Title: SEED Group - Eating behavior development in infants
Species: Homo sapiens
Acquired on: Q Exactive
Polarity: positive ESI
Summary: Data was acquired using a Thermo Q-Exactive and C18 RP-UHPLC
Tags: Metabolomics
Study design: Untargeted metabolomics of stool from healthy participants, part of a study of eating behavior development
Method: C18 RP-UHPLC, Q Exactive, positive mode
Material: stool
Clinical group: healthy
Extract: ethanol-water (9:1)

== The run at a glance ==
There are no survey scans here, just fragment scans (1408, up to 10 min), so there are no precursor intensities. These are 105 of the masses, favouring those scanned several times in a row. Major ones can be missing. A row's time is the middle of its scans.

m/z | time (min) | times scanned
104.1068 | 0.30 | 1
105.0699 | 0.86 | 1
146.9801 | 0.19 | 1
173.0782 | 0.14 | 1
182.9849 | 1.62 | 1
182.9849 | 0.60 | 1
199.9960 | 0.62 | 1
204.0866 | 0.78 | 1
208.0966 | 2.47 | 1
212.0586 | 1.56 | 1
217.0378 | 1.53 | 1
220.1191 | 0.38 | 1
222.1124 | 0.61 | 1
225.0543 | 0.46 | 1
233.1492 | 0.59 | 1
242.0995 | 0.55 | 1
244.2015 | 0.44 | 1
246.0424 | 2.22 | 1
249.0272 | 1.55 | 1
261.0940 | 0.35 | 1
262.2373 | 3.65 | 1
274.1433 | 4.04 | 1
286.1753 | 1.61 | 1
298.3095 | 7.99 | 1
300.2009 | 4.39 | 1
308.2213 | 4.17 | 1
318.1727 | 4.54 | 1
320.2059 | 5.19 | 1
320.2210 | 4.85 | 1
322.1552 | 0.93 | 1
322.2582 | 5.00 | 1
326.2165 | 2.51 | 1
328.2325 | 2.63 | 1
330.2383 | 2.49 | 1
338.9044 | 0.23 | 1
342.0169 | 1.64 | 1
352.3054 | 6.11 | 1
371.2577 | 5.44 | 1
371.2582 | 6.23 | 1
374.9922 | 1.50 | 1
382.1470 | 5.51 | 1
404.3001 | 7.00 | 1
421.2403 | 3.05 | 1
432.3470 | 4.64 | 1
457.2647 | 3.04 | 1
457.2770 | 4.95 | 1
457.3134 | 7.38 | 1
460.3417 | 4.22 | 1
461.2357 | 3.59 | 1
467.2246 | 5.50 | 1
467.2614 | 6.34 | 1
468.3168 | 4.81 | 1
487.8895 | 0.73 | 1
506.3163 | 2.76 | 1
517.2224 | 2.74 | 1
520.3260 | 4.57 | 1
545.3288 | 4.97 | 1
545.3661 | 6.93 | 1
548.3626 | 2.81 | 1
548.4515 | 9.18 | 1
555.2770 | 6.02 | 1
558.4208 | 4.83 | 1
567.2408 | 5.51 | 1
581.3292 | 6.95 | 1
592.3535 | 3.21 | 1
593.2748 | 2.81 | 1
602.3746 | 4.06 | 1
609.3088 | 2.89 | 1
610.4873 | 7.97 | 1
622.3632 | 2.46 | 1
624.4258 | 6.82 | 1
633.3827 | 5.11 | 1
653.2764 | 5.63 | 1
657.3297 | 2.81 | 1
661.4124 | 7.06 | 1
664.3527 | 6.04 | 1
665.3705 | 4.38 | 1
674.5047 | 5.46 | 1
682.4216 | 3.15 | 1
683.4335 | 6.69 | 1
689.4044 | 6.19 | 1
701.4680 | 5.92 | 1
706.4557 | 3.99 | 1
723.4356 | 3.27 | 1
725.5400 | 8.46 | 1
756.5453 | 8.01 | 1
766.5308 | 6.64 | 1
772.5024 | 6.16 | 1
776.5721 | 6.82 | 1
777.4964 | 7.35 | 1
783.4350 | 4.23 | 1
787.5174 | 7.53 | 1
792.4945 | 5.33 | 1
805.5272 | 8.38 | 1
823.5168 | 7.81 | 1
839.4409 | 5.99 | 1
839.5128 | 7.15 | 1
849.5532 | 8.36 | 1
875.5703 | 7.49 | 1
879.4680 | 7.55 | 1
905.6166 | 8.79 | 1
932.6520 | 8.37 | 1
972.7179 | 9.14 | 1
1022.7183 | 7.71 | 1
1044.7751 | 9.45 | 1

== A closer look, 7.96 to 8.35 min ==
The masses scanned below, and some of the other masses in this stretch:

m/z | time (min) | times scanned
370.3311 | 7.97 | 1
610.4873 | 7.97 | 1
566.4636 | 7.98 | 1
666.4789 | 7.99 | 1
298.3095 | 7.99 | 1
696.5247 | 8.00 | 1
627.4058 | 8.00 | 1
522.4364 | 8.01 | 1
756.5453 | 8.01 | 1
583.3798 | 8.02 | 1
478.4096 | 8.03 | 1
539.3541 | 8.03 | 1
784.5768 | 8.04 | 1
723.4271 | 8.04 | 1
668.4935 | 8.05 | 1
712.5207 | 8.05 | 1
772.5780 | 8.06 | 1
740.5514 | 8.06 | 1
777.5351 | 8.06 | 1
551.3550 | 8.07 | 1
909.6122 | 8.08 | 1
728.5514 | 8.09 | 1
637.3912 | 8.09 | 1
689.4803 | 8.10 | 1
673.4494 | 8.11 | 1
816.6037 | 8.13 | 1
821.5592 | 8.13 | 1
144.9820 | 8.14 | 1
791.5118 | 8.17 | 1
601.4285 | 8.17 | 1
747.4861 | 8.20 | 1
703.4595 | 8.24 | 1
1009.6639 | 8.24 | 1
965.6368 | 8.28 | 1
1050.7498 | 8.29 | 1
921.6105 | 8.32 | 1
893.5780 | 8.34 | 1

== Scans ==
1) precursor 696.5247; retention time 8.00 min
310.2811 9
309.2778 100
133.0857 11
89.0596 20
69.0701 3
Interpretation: Tentatively CCCCCCCCC=CCCCCCCCC(=O)OCCOCCOCCOCCOCCOCCOCCOCCOCCO or a related isomer (C36H70O11, [M+NH4]+). Class: Fatty Acyls.
Peak formulas, by exact mass: 89.0596 C4H9O2+; 309.2778 C20H37O2+

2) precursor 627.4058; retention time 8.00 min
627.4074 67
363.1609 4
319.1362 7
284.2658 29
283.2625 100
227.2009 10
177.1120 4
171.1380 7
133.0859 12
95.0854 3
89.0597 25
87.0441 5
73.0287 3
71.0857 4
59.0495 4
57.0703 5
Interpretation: Best ion formula, uncertain: C32H60NaO10+.
Peak formulas, by exact mass: 57.0703 C4H9+; 87.0441 C4H7O2+; 89.0597 C4H9O2+; 171.1380 C10H19O2+; 227.2009 C14H27O2+; 283.2625 C18H35O2+; 319.1362 C12H24NaO8+; 363.1609 C14H28NaO9+; 627.4074 C32H60NaO10+ (precursor)
Possible structures for C32H60O10 [M+Na]+ (probability): Tween 80, CCCCCCCCC=CCCCCCCCC(=O)OCCOCC(OCCO)C1OCC(OCCO)C1OCCO (14%); CCCCCCCCC=CCCCCCCCC(=O)OCCOCCOCCOCCOCCOCCOCC(=O)O (in silico) (3%); other (83%)

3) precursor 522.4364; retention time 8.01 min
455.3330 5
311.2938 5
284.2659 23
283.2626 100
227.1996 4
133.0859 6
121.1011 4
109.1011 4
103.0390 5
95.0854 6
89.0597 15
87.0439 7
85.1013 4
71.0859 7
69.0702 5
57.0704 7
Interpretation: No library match. Tentative formulas, best first: C28H60NO7+ 0.59. If right, neutral C28H56O7, [M+NH4]+. Under C28H60NO7+: assigned product ions: 283.2626 C18H35O2+, 227.1996 C14H27O2+, 121.1011 C9H13+, 103.0390 C4H7O3+, 95.0854 C7H11+, 87.0439 C4H7O2+, 85.1013 C6H13+, 71.0859 C5H11+, 69.0702 C5H9+, 57.0704 C4H9+.

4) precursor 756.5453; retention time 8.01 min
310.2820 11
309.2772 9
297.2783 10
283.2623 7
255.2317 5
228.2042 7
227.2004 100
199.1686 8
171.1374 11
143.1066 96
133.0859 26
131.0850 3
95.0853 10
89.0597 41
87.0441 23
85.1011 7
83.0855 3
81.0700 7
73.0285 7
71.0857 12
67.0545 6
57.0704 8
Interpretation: [M+NH4]+ of C38H74O13; probably CCCCCCCCCCCC(=O)OCCOCCOCCOCCOCCOCCOCCOCCOCCOCCOC(=O)CCCCC or a near isomer.
Peak formulas, by exact mass: 57.0704 C4H9+; 67.0545 C5H7+; 71.0857 C5H11+; 73.0285 C3H5O2+; 81.0700 C6H9+; 85.1011 C6H13+; 87.0441 C4H7O2+; 89.0597 C4H9O2+; 95.0853 C7H11+; 143.1066 C8H15O2+; 171.1374 C10H19O2+; 199.1686 C12H23O2+; 227.2004 C14H27O2+; 255.2317 C16H31O2+; 283.2623 C18H35O2+; 297.2783 C19H37O2+; 309.2772 C20H37O2+

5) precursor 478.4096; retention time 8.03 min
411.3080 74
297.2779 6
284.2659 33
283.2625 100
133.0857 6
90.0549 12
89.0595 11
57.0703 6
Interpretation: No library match. No confident formula. By mass alone: 90.0549 C3H8NO2+, 89.0595 C4H9O2+, 57.0703 C4H9+.

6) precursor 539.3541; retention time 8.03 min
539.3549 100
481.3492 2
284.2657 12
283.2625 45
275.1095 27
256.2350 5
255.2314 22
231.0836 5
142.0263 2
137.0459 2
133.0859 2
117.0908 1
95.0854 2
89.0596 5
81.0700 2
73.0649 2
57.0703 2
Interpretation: Ion C28H52NaO8+, likely [M+Na]+ of C28H52O8; structure open.
Peak formulas, by exact mass: 231.0836 C8H16NaO6+; 255.2314 C16H31O2+; 275.1095 C10H20NaO7+; 283.2625 C18H35O2+; 481.3492 C26H50NaO6+ (loss of C2H2O2); 539.3549 C28H52NaO8+ (precursor)
Possible structures for C28H52O8 [M+Na]+ (probability): CCCCCCCCC=CCCCCCCCC(=O)OCCOCCOCCOCCOCC(=O)O (in silico) (19%); other (81%)

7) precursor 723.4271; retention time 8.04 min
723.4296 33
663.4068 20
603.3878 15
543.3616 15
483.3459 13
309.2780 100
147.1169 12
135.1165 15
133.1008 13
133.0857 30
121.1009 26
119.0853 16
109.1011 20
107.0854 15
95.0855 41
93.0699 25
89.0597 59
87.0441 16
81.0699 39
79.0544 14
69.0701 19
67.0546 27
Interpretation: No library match. Tentative formulas, best first: C34H63N2O14+ 0.14; C39H63O12+ 0.10. Neutral losses: C2H4O2 to 663.4068. By mass alone: 147.1169 C11H15+, 135.1165 C10H15+, 121.1009 C9H13+, 119.0853 C9H11+, 109.1011 C8H13+, 107.0854 C8H11+, 95.0855 C7H11+, 93.0699 C7H9+, 89.0597 C4H9O2+, 87.0441 C4H7O2+, 81.0699 C6H9+, 79.0544 C6H7+, 69.0701 C5H9+, 67.0546 C5H7+. Possible markers: 89.0597 (polyethylene glycol unit).

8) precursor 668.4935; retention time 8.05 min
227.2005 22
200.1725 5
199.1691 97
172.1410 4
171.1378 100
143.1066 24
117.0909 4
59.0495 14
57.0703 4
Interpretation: Tentatively CCCCCCCCCC(=O)OCCOCCOCCOCCOCCOCCOCCOCCOC(=O)CCCCCCC (C34H66O11, [M+NH4]+).
Peak formulas, by exact mass: 57.0703 C4H9+; 59.0495 C3H7O+; 117.0909 C6H13O2+; 143.1066 C8H15O2+; 171.1378 C10H19O2+; 199.1691 C12H23O2+; 227.2005 C14H27O2+
Possible structures for C34H66O11 [M+NH4]+ (probability): CCCCCCCCCC(=O)OCCOCCOCCOCCOCCOCCOCCOCCOC(=O)CCCCCCC (52%); CCCCCCCCCC(=O)OCCOCCOCCOCCOCCOCCOCCOCCOC(=O)C(CC)CCCC (18%); other (30%)

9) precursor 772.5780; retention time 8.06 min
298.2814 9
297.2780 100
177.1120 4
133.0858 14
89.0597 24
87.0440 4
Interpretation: Ion C39H82NO13+, likely [M+NH4]+ of C39H78O13; structure open.
Peak formulas, by exact mass: 89.0597 C4H9O2+; 297.2780 C19H37O2+
Possible structures for C39H78O13 [M+NH4]+ (probability): CCCCCCCCCCCCCCCCC(=O)OCCOCCOCCOCCOCCOCCOCCOCCOCCOCCOCCO (in silico) (19%); other (81%)

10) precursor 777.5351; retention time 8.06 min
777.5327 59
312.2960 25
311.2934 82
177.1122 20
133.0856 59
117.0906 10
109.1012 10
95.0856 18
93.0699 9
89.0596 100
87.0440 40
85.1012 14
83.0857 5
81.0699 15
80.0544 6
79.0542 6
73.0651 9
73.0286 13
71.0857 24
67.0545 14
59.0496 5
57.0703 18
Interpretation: Comes out with scan 9, and the two masses fit one molecule, C39H78O13, as [M+NH4]+ there and [M+Na]+ here. So this ion is probably C39H78NaO13+.
Peak formulas, by exact mass: 57.0703 C4H9+; 59.0496 C3H7O+; 67.0545 C5H7+; 71.0857 C5H11+; 73.0286 C3H5O2+; 73.0651 C4H9O+; 79.0542 C6H7+; 81.0699 C6H9+; 83.0857 C6H11+; 85.1012 C6H13+; 87.0440 C4H7O2+; 89.0596 C4H9O2+; 93.0699 C7H9+; 95.0856 C7H11+; 109.1012 C8H13+; 117.0906 C6H13O2+; 177.1122 C8H17O4+; 311.2934 C20H39O2+; 777.5327 C39H78NaO13+ (precursor)

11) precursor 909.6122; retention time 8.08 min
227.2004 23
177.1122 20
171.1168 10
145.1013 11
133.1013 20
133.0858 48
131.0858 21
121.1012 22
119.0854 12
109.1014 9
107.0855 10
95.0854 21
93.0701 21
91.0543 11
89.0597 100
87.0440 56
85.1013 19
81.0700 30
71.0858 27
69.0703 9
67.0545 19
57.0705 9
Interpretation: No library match. No confident formula. By mass alone: 171.1168 C13H15+, 145.1013 C11H13+, 131.0858 C10H11+, 121.1012 C9H13+, 119.0854 C9H11+, 109.1014 C8H13+, 107.0855 C8H11+, 95.0854 C7H11+, 93.0701 C7H9+, 91.0543 C7H7+, 89.0597 C4H9O2+, 87.0440 C4H7O2+, 85.1013 C6H13+, 81.0700 C6H9+, 71.0858 C5H11+, 69.0703 C5H9+, 67.0545 C5H7+, 57.0705 C4H9+. Possible markers: 89.0597 (polyethylene glycol unit).

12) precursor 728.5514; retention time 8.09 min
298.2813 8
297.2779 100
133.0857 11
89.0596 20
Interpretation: Ion C37H78NO12+, likely [M+NH4]+ of C37H74O12; structure open.
Peak formulas, by exact mass: 89.0596 C4H9O2+; 297.2779 C19H37O2+
Possible structures for C37H74O12 [M+NH4]+ (probability): CCCCCCCCCCCCCCCCC(=O)OCCOCCOCCOCCOCCOCCOCCOCCOCCOCCO (in silico) (19%); other (81%)

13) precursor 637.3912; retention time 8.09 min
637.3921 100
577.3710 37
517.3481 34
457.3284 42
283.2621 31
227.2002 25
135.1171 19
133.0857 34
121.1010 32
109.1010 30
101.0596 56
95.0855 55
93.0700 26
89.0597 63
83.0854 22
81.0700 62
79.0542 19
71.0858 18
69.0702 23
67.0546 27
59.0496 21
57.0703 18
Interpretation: Best ion formula, uncertain: C33H58NaO10+.
Peak formulas, by exact mass: 57.0703 C4H9+; 59.0496 C3H7O+; 67.0546 C5H7+; 69.0702 C5H9+; 71.0858 C5H11+; 79.0542 C6H7+; 81.0700 C6H9+; 83.0854 C6H11+; 89.0597 C4H9O2+; 93.0700 C7H9+; 95.0855 C7H11+; 101.0596 C5H9O2+; 109.1010 C8H13+; 121.1010 C9H13+; 135.1171 C10H15+; 227.2002 C14H27O2+; 283.2621 C18H35O2+; 457.3284 C27H46NaO4+ (loss of C6H12O6); 517.3481 C29H50NaO6+ (loss of C4H8O4); 577.3710 C31H54NaO8+ (loss of C2H4O2); 637.3921 C33H58NaO10+ (precursor)

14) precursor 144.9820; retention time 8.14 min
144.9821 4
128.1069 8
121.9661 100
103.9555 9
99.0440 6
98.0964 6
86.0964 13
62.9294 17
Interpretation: Reads as inorganic or metal-containing ion.

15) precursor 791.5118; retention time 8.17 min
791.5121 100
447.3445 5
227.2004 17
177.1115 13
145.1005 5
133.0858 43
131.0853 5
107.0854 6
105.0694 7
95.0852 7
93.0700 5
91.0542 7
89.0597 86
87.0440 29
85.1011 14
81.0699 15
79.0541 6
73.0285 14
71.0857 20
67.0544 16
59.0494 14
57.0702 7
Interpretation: Best ion formula, uncertain: C39H76NaO14+. Another ion of the same compound would help confirm this.
Peak formulas, by exact mass: 57.0702 C4H9+; 59.0494 C3H7O+; 67.0544 C5H7+; 71.0857 C5H11+; 73.0285 C3H5O2+; 79.0541 C6H7+; 81.0699 C6H9+; 85.1011 C6H13+; 87.0440 C4H7O2+; 89.0597 C4H9O2+; 91.0542 C7H7+; 93.0700 C7H9+; 95.0852 C7H11+; 105.0694 C8H9+; 107.0854 C8H11+; 131.0853 C10H11+; 145.1005 C11H13+; 177.1115 C8H17O4+; 227.2004 C14H27O2+; 447.3445 C26H48NaO4+; 791.5121 C39H76NaO14+ (precursor)

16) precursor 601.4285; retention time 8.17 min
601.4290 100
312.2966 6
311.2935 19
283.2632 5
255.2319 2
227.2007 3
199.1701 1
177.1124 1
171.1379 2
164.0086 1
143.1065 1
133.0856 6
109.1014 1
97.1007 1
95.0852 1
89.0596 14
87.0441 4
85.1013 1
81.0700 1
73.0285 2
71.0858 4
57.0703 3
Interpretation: Best ion formula, uncertain: C31H62NaO9+. Another ion of the same compound would help confirm this.
Peak formulas, by exact mass: 57.0703 C4H9+; 71.0858 C5H11+; 73.0285 C3H5O2+; 81.0700 C6H9+; 85.1013 C6H13+; 87.0441 C4H7O2+; 95.0852 C7H11+; 97.1007 C7H13+; 109.1014 C8H13+; 143.1065 C8H15O2+; 171.1379 C10H19O2+; 199.1701 C12H23O2+; 227.2007 C14H27O2+; 255.2319 C16H31O2+; 283.2632 C18H35O2+; 311.2935 C20H39O2+; 601.4290 C31H62NaO9+ (precursor)

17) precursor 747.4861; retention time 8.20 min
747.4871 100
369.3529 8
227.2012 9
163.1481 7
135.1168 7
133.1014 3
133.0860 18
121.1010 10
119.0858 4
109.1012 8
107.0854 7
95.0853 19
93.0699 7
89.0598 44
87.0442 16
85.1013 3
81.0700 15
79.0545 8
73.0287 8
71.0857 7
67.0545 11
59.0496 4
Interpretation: Best ion formula, uncertain: C37H72NaO13+. Another ion of the same compound would help confirm this.
Peak formulas, by exact mass: 59.0496 C3H7O+; 67.0545 C5H7+; 71.0857 C5H11+; 73.0287 C3H5O2+; 79.0545 C6H7+; 81.0700 C6H9+; 85.1013 C6H13+; 87.0442 C4H7O2+; 89.0598 C4H9O2+; 93.0699 C7H9+; 95.0853 C7H11+; 107.0854 C8H11+; 109.1012 C8H13+; 119.0858 C9H11+; 121.1010 C9H13+; 135.1168 C10H15+; 163.1481 C12H19+; 227.2012 C14H27O2+; 369.3529 C27H45+; 747.4871 C37H72NaO13+ (precursor)

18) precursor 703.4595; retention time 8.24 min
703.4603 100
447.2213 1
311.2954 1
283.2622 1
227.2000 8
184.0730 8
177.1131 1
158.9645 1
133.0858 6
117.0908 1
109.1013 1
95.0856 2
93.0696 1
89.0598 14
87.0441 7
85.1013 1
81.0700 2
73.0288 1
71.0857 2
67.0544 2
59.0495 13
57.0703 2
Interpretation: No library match. Tentative formulas, best first: C37H67O12+ 0.17. By mass alone: 117.0908 C6H13O2+, 109.1013 C8H13+, 95.0856 C7H11+, 93.0696 C7H9+, 89.0598 C4H9O2+, 87.0441 C4H7O2+, 85.1013 C6H13+, 81.0700 C6H9+, 73.0288 C3H5O2+, 71.0857 C5H11+, 67.0544 C5H7+, 59.0495 C3H7O+, 57.0703 C4H9+. Possible markers: 89.0598 (polyethylene glycol unit).

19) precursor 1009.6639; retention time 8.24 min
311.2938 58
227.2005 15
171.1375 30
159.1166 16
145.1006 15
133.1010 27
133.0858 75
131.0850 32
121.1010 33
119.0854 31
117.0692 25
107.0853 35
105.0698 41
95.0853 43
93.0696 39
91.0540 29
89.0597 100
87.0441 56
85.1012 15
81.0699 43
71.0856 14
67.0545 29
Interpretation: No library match. No confident formula. By mass alone: 159.1166 C12H15+, 145.1006 C11H13+, 131.0850 C10H11+, 121.1010 C9H13+, 119.0854 C9H11+, 117.0692 C9H9+, 107.0853 C8H11+, 105.0698 C8H9+, 95.0853 C7H11+, 93.0696 C7H9+, 91.0540 C7H7+, 89.0597 C4H9O2+, 87.0441 C4H7O2+, 85.1012 C6H13+, 81.0699 C6H9+, 71.0856 C5H11+, 67.0545 C5H7+. Possible markers: 91.0540 (benzyl or tropylium), 89.0597 (polyethylene glycol unit).

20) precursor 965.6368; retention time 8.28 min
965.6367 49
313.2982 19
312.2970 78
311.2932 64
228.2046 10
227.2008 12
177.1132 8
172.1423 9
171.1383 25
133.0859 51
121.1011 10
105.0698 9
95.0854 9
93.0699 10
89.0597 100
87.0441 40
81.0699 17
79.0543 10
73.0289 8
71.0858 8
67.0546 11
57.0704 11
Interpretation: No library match. No confident formula. By mass alone: 171.1383 C10H19O2+, 121.1011 C9H13+, 105.0698 C8H9+, 95.0854 C7H11+, 93.0699 C7H9+, 89.0597 C4H9O2+, 87.0441 C4H7O2+, 81.0699 C6H9+, 79.0543 C6H7+, 73.0289 C3H5O2+, 71.0858 C5H11+, 67.0546 C5H7+, 57.0704 C4H9+. Possible markers: 89.0597 (polyethylene glycol unit).

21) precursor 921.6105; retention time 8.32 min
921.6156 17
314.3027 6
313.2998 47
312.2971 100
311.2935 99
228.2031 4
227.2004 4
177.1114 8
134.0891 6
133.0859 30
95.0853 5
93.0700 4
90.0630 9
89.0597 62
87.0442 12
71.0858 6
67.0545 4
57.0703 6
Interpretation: Ion C46H90NaO16+, likely [M+Na]+ of C46H90O16; structure open. Another ion of the same compound would help confirm this.
Peak formulas, by exact mass: 57.0703 C4H9+; 67.0545 C5H7+; 71.0858 C5H11+; 87.0442 C4H7O2+; 89.0597 C4H9O2+; 95.0853 C7H11+; 177.1114 C8H17O4+; 227.2004 C14H27O2+; 311.2935 C20H39O2+; 921.6156 C46H90NaO16+ (precursor)

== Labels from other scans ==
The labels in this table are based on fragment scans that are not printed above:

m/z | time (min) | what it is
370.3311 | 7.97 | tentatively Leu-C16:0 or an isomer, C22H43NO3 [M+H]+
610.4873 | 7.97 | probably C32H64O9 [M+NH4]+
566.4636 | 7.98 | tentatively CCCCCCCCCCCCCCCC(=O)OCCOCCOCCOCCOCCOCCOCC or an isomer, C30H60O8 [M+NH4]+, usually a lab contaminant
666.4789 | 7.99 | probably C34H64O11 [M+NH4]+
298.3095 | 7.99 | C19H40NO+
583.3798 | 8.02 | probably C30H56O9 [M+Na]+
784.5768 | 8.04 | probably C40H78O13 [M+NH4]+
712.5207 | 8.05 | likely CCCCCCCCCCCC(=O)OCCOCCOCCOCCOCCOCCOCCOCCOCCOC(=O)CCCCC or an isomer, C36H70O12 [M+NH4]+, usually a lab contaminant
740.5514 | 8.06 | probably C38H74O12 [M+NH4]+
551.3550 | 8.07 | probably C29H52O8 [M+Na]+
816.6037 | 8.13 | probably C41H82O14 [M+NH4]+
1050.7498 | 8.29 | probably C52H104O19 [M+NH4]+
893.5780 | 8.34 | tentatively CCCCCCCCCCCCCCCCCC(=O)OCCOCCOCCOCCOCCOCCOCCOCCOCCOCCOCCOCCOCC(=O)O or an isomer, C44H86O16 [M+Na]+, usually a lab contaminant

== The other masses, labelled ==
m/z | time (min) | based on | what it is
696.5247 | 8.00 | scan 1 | tentatively CCCCCCCCC=CCCCCCCCC(=O)OCCOCCOCCOCCOCCOCCOCCOCCOCCO or an isomer, C36H70O11 [M+NH4]+, usually a lab contaminant
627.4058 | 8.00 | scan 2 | tentatively C32H60NaO10+
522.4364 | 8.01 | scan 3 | unknown
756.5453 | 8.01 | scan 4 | likely CCCCCCCCCCCC(=O)OCCOCCOCCOCCOCCOCCOCCOCCOCCOCCOC(=O)CCCCC or an isomer, C38H74O13 [M+NH4]+, usually a lab contaminant
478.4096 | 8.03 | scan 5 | unknown
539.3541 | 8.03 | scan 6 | probably C28H52O8 [M+Na]+
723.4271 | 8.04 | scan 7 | unknown
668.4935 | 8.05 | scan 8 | tentatively CCCCCCCCCC(=O)OCCOCCOCCOCCOCCOCCOCCOCCOC(=O)CCCCCCC, C34H66O11 [M+NH4]+, usually a lab contaminant
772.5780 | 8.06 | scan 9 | probably C39H78O13 [M+NH4]+
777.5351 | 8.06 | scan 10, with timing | probably [M+Na]+ of the molecule that gives 772.5780 (C39H78O13)
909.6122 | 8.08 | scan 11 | unknown
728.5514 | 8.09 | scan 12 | probably C37H74O12 [M+NH4]+
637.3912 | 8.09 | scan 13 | tentatively C33H58NaO10+
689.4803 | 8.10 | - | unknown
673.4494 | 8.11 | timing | probably [M+Na]+ of the molecule that gives 668.4935 (C34H66O11), usually a lab contaminant
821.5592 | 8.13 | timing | probably [M+Na]+ of the molecule that gives 816.6037 (C41H82O14)
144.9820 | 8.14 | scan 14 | probably an inorganic or metal-containing ion
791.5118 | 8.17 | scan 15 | tentatively C39H76NaO14+
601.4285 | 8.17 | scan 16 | tentatively C31H62NaO9+
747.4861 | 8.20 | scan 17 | tentatively C37H72NaO13+
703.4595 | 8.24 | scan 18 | unknown
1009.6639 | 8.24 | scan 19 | unknown
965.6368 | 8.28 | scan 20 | unknown
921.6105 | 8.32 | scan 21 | probably C46H90O16 [M+Na]+

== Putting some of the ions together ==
- At 8.05 min, 2 masses probably come from one molecule, tentatively CCCCCCCCCC(=O)OCCOCCOCCOCCOCCOCCOCCOCCOC(=O)CCCCCCC (C34H66O11), usually a lab contaminant: 668.4935 [M+NH4]+ and 673.4494 [M+Na]+.
- At 8.06 min, 2 masses probably come from one molecule, C39H78O13: 772.5780 [M+NH4]+ and 777.5351 [M+Na]+.
- At 8.13 min, 2 masses probably come from one molecule, C41H82O14: 816.6037 [M+NH4]+ and 821.5592 [M+Na]+.